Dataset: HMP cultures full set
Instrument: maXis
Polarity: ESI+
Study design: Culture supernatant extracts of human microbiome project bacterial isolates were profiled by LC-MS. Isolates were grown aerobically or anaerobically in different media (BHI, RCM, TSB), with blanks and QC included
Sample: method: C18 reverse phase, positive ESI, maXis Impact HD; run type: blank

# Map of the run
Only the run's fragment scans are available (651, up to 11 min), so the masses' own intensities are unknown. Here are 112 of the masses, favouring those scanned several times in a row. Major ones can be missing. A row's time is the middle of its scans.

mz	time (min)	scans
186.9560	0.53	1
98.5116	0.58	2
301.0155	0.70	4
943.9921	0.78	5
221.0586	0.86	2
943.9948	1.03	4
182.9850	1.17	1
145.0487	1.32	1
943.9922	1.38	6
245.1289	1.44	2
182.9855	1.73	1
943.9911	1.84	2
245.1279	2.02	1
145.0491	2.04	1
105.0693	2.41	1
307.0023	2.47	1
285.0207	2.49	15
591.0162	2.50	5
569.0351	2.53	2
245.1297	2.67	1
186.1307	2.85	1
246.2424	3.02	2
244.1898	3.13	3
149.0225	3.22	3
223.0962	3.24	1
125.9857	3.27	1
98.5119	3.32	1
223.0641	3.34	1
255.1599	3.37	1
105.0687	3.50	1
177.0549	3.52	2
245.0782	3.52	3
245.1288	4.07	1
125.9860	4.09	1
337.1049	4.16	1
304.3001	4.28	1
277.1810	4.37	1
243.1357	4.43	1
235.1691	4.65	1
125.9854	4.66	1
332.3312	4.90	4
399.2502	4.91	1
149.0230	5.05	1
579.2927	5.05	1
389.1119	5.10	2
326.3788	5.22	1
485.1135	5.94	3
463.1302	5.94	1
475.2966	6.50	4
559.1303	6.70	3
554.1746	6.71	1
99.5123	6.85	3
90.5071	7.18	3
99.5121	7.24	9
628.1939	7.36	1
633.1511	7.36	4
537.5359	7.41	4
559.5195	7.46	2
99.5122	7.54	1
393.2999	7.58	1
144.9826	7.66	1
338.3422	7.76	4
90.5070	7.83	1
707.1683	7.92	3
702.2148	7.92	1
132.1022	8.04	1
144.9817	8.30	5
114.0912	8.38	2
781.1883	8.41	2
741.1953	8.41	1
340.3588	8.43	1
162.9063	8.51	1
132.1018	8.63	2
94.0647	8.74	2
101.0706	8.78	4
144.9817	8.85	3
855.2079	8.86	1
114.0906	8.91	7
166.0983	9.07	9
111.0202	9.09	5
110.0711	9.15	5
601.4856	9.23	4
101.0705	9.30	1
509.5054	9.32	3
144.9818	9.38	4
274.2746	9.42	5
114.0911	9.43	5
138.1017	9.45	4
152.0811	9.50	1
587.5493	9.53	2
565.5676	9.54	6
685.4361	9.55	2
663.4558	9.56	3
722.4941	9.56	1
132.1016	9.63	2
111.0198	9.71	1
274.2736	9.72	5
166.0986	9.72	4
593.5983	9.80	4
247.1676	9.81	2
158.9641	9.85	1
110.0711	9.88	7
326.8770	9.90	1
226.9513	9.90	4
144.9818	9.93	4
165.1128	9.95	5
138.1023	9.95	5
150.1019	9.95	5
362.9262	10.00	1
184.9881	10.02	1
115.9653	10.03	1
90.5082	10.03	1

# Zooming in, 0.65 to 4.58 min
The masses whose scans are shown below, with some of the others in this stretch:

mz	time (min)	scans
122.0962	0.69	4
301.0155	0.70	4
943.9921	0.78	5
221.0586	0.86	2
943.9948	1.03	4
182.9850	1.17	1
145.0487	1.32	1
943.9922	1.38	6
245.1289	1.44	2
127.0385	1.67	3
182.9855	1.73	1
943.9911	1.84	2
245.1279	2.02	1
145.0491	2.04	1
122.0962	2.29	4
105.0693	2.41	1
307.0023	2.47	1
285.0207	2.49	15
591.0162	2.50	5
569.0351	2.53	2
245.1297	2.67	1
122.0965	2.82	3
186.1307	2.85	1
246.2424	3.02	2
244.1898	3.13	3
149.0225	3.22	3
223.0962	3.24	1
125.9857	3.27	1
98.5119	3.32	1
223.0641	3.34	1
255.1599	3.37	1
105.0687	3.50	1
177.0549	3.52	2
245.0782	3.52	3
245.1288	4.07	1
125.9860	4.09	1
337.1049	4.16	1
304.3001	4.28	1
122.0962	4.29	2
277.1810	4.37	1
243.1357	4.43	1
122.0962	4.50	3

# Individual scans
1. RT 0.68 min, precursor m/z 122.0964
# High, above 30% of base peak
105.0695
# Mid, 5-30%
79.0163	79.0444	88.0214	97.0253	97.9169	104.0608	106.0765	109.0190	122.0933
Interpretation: The ion is C8H12N+. (p = 1.00). Class: Benzene and substituted derivatives.
Peaks:
  105.0695 C8H9+
  106.0765 C8H10+•

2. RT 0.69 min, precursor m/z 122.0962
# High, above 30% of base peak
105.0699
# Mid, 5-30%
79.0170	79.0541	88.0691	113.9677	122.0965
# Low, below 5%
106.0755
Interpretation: The ion is C8H12N+. (p = 0.99).
Peaks:
  79.0541 C6H7+
  105.0699 C8H9+
  122.0965 C8H12N+ (precursor)

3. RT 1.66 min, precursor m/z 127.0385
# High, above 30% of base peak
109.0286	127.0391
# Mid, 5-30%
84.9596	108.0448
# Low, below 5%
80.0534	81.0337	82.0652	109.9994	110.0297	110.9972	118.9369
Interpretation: The ion is C6H7O3+. (p = 0.92).
Peaks:
  81.0337 C5H5O+
  109.0286 C6H5O2+
  127.0391 C6H7O3+ (precursor)

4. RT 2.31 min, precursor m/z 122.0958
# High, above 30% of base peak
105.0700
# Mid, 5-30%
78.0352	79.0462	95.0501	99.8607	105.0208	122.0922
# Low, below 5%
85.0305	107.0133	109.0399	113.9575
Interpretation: The ion is C8H12N+. (p = 0.96).
Peaks:
  105.0700 C8H9+

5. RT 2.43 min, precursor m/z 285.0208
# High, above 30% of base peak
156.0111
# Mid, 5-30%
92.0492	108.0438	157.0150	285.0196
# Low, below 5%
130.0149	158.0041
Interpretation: Sulfachloropyridazine, Nc1ccc(S(=O)(=O)Nc2ccc(Cl)nn2)cc1; C10H9ClN4O2S, [M+H]+. No standard was run. (p = 0.91). Class: Benzene and substituted derivatives.
Chance of each structure for C10H9ClN4O2S [M+H]+:
  Sulfachloropyridazine, Nc1ccc(S(=O)(=O)Nc2ccc(Cl)nn2)cc1, p=91%
  Sulfaclozine, Nc1ccc(S(=O)(=O)Nc2cncc(Cl)n2)cc1, p=4%
  something else, p=5%
Peaks:
  92.0492 C6H6N+
  108.0438 C6H6NO+
  156.0111 C6H6NO2S+
  285.0196 C10H10ClN4O2S+ (precursor)

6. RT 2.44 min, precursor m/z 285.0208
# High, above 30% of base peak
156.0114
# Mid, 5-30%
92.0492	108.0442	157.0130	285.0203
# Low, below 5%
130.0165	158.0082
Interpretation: Sulfachloropyridazine, Nc1ccc(S(=O)(=O)Nc2ccc(Cl)nn2)cc1; C10H9ClN4O2S, [M+H]+. No standard was run. (p = 0.91). Class: Benzene and substituted derivatives.
Chance of each structure for C10H9ClN4O2S [M+H]+:
  Sulfachloropyridazine, Nc1ccc(S(=O)(=O)Nc2ccc(Cl)nn2)cc1, p=91%
  Sulfaclozine, Nc1ccc(S(=O)(=O)Nc2cncc(Cl)n2)cc1, p=4%
  something else, p=5%
Peaks:
  92.0492 C6H6N+
  108.0442 C6H6NO+
  130.0165 C4H5ClN3+
  156.0114 C6H6NO2S+
  285.0203 C10H10ClN4O2S+ (precursor)

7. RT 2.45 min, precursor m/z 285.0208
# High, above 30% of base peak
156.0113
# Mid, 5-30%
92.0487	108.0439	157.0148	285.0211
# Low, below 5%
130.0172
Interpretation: Sulfachloropyridazine, Nc1ccc(S(=O)(=O)Nc2ccc(Cl)nn2)cc1; C10H9ClN4O2S, [M+H]+. No standard was run. (p = 0.91). Class: Benzene and substituted derivatives.
Chance of each structure for C10H9ClN4O2S [M+H]+:
  Sulfachloropyridazine, Nc1ccc(S(=O)(=O)Nc2ccc(Cl)nn2)cc1, p=91%
  Sulfaclozine, Nc1ccc(S(=O)(=O)Nc2cncc(Cl)n2)cc1, p=4%
  something else, p=5%
Peaks:
  92.0487 C6H6N+
  108.0439 C6H6NO+
  156.0113 C6H6NO2S+
  285.0211 C10H10ClN4O2S+ (precursor)

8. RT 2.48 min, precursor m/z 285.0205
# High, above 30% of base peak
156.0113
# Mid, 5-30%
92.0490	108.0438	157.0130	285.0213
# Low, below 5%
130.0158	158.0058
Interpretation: Sulfachloropyridazine, Nc1ccc(S(=O)(=O)Nc2ccc(Cl)nn2)cc1; C10H9ClN4O2S, [M+H]+. No standard was run. (p = 0.91). Class: Benzene and substituted derivatives.
Chance of each structure for C10H9ClN4O2S [M+H]+:
  Sulfachloropyridazine, Nc1ccc(S(=O)(=O)Nc2ccc(Cl)nn2)cc1, p=91%
  Sulfaclozine, Nc1ccc(S(=O)(=O)Nc2cncc(Cl)n2)cc1, p=4%
  something else, p=5%
Peaks:
  92.0490 C6H6N+
  108.0438 C6H6NO+
  156.0113 C6H6NO2S+
  285.0213 C10H10ClN4O2S+ (precursor)

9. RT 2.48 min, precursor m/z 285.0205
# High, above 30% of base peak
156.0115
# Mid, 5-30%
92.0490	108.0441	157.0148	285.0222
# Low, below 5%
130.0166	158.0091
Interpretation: Sulfachloropyridazine, Nc1ccc(S(=O)(=O)Nc2ccc(Cl)nn2)cc1; C10H9ClN4O2S, [M+H]+. No standard was run. (p = 0.91).
Chance of each structure for C10H9ClN4O2S [M+H]+:
  Sulfachloropyridazine, Nc1ccc(S(=O)(=O)Nc2ccc(Cl)nn2)cc1, p=91%
  Sulfaclozine, Nc1ccc(S(=O)(=O)Nc2cncc(Cl)n2)cc1, p=4%
  something else, p=5%
Peaks:
  92.0490 C6H6N+
  108.0441 C6H6NO+
  156.0115 C6H6NO2S+
  285.0222 C10H10ClN4O2S+ (precursor)

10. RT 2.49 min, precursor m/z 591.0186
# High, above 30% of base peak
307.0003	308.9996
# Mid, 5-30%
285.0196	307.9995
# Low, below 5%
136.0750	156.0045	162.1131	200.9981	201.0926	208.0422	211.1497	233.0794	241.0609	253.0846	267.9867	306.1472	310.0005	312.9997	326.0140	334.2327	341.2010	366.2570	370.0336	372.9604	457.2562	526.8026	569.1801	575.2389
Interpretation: Appears at about the same time as scan 5, and together they fit one molecule, C10H9ClN4O2S, as [M+H]+ there and [2M+Na]+ here. That would make the ion C20H18Cl2N8NaO4S2+.

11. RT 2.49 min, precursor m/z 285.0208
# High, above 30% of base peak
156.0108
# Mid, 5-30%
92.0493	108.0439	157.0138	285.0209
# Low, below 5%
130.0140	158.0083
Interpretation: Sulfachloropyridazine, Nc1ccc(S(=O)(=O)Nc2ccc(Cl)nn2)cc1; C10H9ClN4O2S, [M+H]+. No standard was run. (p = 0.91). Class: Benzene and substituted derivatives.
Chance of each structure for C10H9ClN4O2S [M+H]+:
  Sulfachloropyridazine, Nc1ccc(S(=O)(=O)Nc2ccc(Cl)nn2)cc1, p=91%
  Sulfaclozine, Nc1ccc(S(=O)(=O)Nc2cncc(Cl)n2)cc1, p=4%
  something else, p=5%
Peaks:
  92.0493 C6H6N+
  108.0439 C6H6NO+
  156.0108 C6H6NO2S+
  285.0209 C10H10ClN4O2S+ (precursor)

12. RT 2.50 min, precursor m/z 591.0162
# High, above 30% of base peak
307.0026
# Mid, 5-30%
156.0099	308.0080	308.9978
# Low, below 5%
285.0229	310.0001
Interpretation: Appears at about the same time as scan 5, and together they fit one molecule, C10H9ClN4O2S, as [M+H]+ there and [2M+Na]+ here. That would make the ion C20H18Cl2N8NaO4S2+.

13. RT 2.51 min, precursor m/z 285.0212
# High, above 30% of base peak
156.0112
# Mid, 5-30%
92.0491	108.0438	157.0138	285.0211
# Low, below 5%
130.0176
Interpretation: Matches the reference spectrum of Sulfachloropyridazine. Formula C10H9ClN4O2S, ion [M+H]+, structure Nc1ccc(S(=O)(=O)Nc2ccc(Cl)nn2)cc1. Could also be Sulfaclozine (Nc1ccc(S(=O)(=O)Nc2cncc(Cl)n2)cc1). (Benzenoids / Benzene and substituted derivatives).
Peaks:
  92.0491 C6H6N+
  108.0438 C6H6NO+
  156.0112 C6H6NO2S+
  285.0211 C10H10ClN4O2S+ (precursor)

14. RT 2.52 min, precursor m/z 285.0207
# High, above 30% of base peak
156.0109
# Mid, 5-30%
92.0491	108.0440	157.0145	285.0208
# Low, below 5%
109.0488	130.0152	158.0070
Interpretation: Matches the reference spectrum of Sulfachloropyridazine. Formula C10H9ClN4O2S, ion [M+H]+, structure Nc1ccc(S(=O)(=O)Nc2ccc(Cl)nn2)cc1. Alternative with the same formula: Sulfaclozine (Nc1ccc(S(=O)(=O)Nc2cncc(Cl)n2)cc1).
Peaks:
  92.0491 C6H6N+
  108.0440 C6H6NO+
  130.0152 C4H5ClN3+
  156.0109 C6H6NO2S+
  285.0208 C10H10ClN4O2S+ (precursor)

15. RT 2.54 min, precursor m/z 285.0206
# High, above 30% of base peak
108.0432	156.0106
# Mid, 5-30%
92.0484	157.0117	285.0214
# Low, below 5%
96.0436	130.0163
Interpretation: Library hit: Sulfachloropyridazine; C10H9ClN4O2S; [M+H]+; Nc1ccc(S(=O)(=O)Nc2ccc(Cl)nn2)cc1. The spectrum does not separate it from Sulfaclozine (Nc1ccc(S(=O)(=O)Nc2cncc(Cl)n2)cc1).
Peaks:
  92.0484 C6H6N+
  108.0432 C6H6NO+
  130.0163 C4H5ClN3+
  156.0106 C6H6NO2S+
  285.0214 C10H10ClN4O2S+ (precursor)

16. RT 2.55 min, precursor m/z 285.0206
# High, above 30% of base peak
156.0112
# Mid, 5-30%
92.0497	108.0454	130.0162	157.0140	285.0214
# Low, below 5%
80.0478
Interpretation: Level 2: Sulfachloropyridazine | C10H9ClN4O2S | [M+H]+ | c1(Cl)ccc(NS(=O)(=O)c2ccc(N)cc2)nn1 Could also be Sulfaclozine (Nc1ccc(S(=O)(=O)Nc2cncc(Cl)n2)cc1). (Benzenoids / Benzene and substituted derivatives).
Peaks:
  92.0497 C6H6N+
  130.0162 C4H5ClN3+
  156.0112 C6H6NO2S+
  285.0214 C10H10ClN4O2S+ (precursor)

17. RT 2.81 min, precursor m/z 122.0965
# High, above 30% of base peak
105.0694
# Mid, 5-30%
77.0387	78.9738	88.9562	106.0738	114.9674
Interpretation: The ion is C8H12N+. (p = 1.00).
Peaks:
  77.0387 C6H5+
  105.0694 C8H9+

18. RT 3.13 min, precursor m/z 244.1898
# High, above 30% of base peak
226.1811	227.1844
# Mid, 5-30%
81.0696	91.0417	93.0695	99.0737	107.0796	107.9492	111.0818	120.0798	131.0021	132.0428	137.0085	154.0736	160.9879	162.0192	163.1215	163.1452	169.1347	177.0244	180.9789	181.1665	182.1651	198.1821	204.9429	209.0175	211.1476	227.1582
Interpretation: The ion is C13H26NO3+. (p = 0.97).
Peaks:
  81.0696 C6H9+
  91.0417 C6H5N+•
  93.0695 C7H9+
  120.0798 C8H10N+
  226.1811 C13H24NO2+

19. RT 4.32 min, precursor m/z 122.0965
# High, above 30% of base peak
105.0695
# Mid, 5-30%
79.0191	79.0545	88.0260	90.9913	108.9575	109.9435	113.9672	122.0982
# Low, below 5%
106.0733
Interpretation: The ion is C8H12N+. (p = 1.00). Class: Benzene and substituted derivatives.
Peaks:
  79.0545 C6H7+
  105.0695 C8H9+

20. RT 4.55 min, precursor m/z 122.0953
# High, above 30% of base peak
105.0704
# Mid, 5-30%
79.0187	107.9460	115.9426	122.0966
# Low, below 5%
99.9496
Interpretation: The ion is C8H12N+. (p = 1.00).
Peaks:
  105.0704 C8H9+
  122.0966 C8H12N+ (precursor)

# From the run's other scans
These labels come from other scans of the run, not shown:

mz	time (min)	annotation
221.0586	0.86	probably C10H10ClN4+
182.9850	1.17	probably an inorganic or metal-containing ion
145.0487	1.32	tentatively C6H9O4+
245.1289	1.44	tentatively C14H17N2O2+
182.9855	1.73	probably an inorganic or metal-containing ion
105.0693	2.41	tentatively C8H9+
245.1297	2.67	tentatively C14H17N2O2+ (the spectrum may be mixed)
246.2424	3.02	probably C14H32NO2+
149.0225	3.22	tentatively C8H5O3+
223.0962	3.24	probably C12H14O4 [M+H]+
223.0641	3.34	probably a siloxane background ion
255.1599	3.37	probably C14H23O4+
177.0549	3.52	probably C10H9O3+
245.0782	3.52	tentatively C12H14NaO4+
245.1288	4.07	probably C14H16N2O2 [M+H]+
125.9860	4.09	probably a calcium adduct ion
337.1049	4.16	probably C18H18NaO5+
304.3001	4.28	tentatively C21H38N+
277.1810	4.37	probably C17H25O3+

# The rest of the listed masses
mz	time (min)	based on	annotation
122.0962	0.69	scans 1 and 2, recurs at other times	C8H12N+ (perhaps background, or a peak's tail)
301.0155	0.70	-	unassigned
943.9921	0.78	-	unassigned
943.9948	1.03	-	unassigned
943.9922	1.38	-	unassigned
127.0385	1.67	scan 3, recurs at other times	C6H7O3+ (perhaps background, or a peak's tail)
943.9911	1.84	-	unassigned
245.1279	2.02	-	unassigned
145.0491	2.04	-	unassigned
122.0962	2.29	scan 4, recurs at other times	C8H12N+ (perhaps background, or a peak's tail)
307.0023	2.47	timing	probably [M+Na]+ of the molecule that gives 285.0207 (Sulfachloropyridazine), often an added standard
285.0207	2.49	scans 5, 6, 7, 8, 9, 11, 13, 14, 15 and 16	Sulfachloropyridazine, C10H9ClN4O2S [M+H]+, often an added standard
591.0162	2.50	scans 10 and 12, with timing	probably [2M+Na]+ of the molecule that gives 285.0207 (Sulfachloropyridazine), often an added standard
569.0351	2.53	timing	probably [2M+H]+ of the molecule that gives 285.0207 (Sulfachloropyridazine), often an added standard
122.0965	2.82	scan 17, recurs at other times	C8H12N+ (perhaps background, or a peak's tail)
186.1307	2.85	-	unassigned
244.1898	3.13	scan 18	C13H26NO3+
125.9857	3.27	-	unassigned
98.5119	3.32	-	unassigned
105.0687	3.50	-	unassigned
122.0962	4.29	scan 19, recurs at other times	C8H12N+ (perhaps background, or a peak's tail)
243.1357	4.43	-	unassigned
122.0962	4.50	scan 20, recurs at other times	C8H12N+ (perhaps background, or a peak's tail)

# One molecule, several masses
- At 2.49 min, 4 masses probably come from one molecule, Sulfachloropyridazine (C10H9ClN4O2S), often an added standard: 285.0207 [M+H]+, 307.0023 [M+Na]+, 569.0351 [2M+H]+ and 591.0162 [2M+Na]+.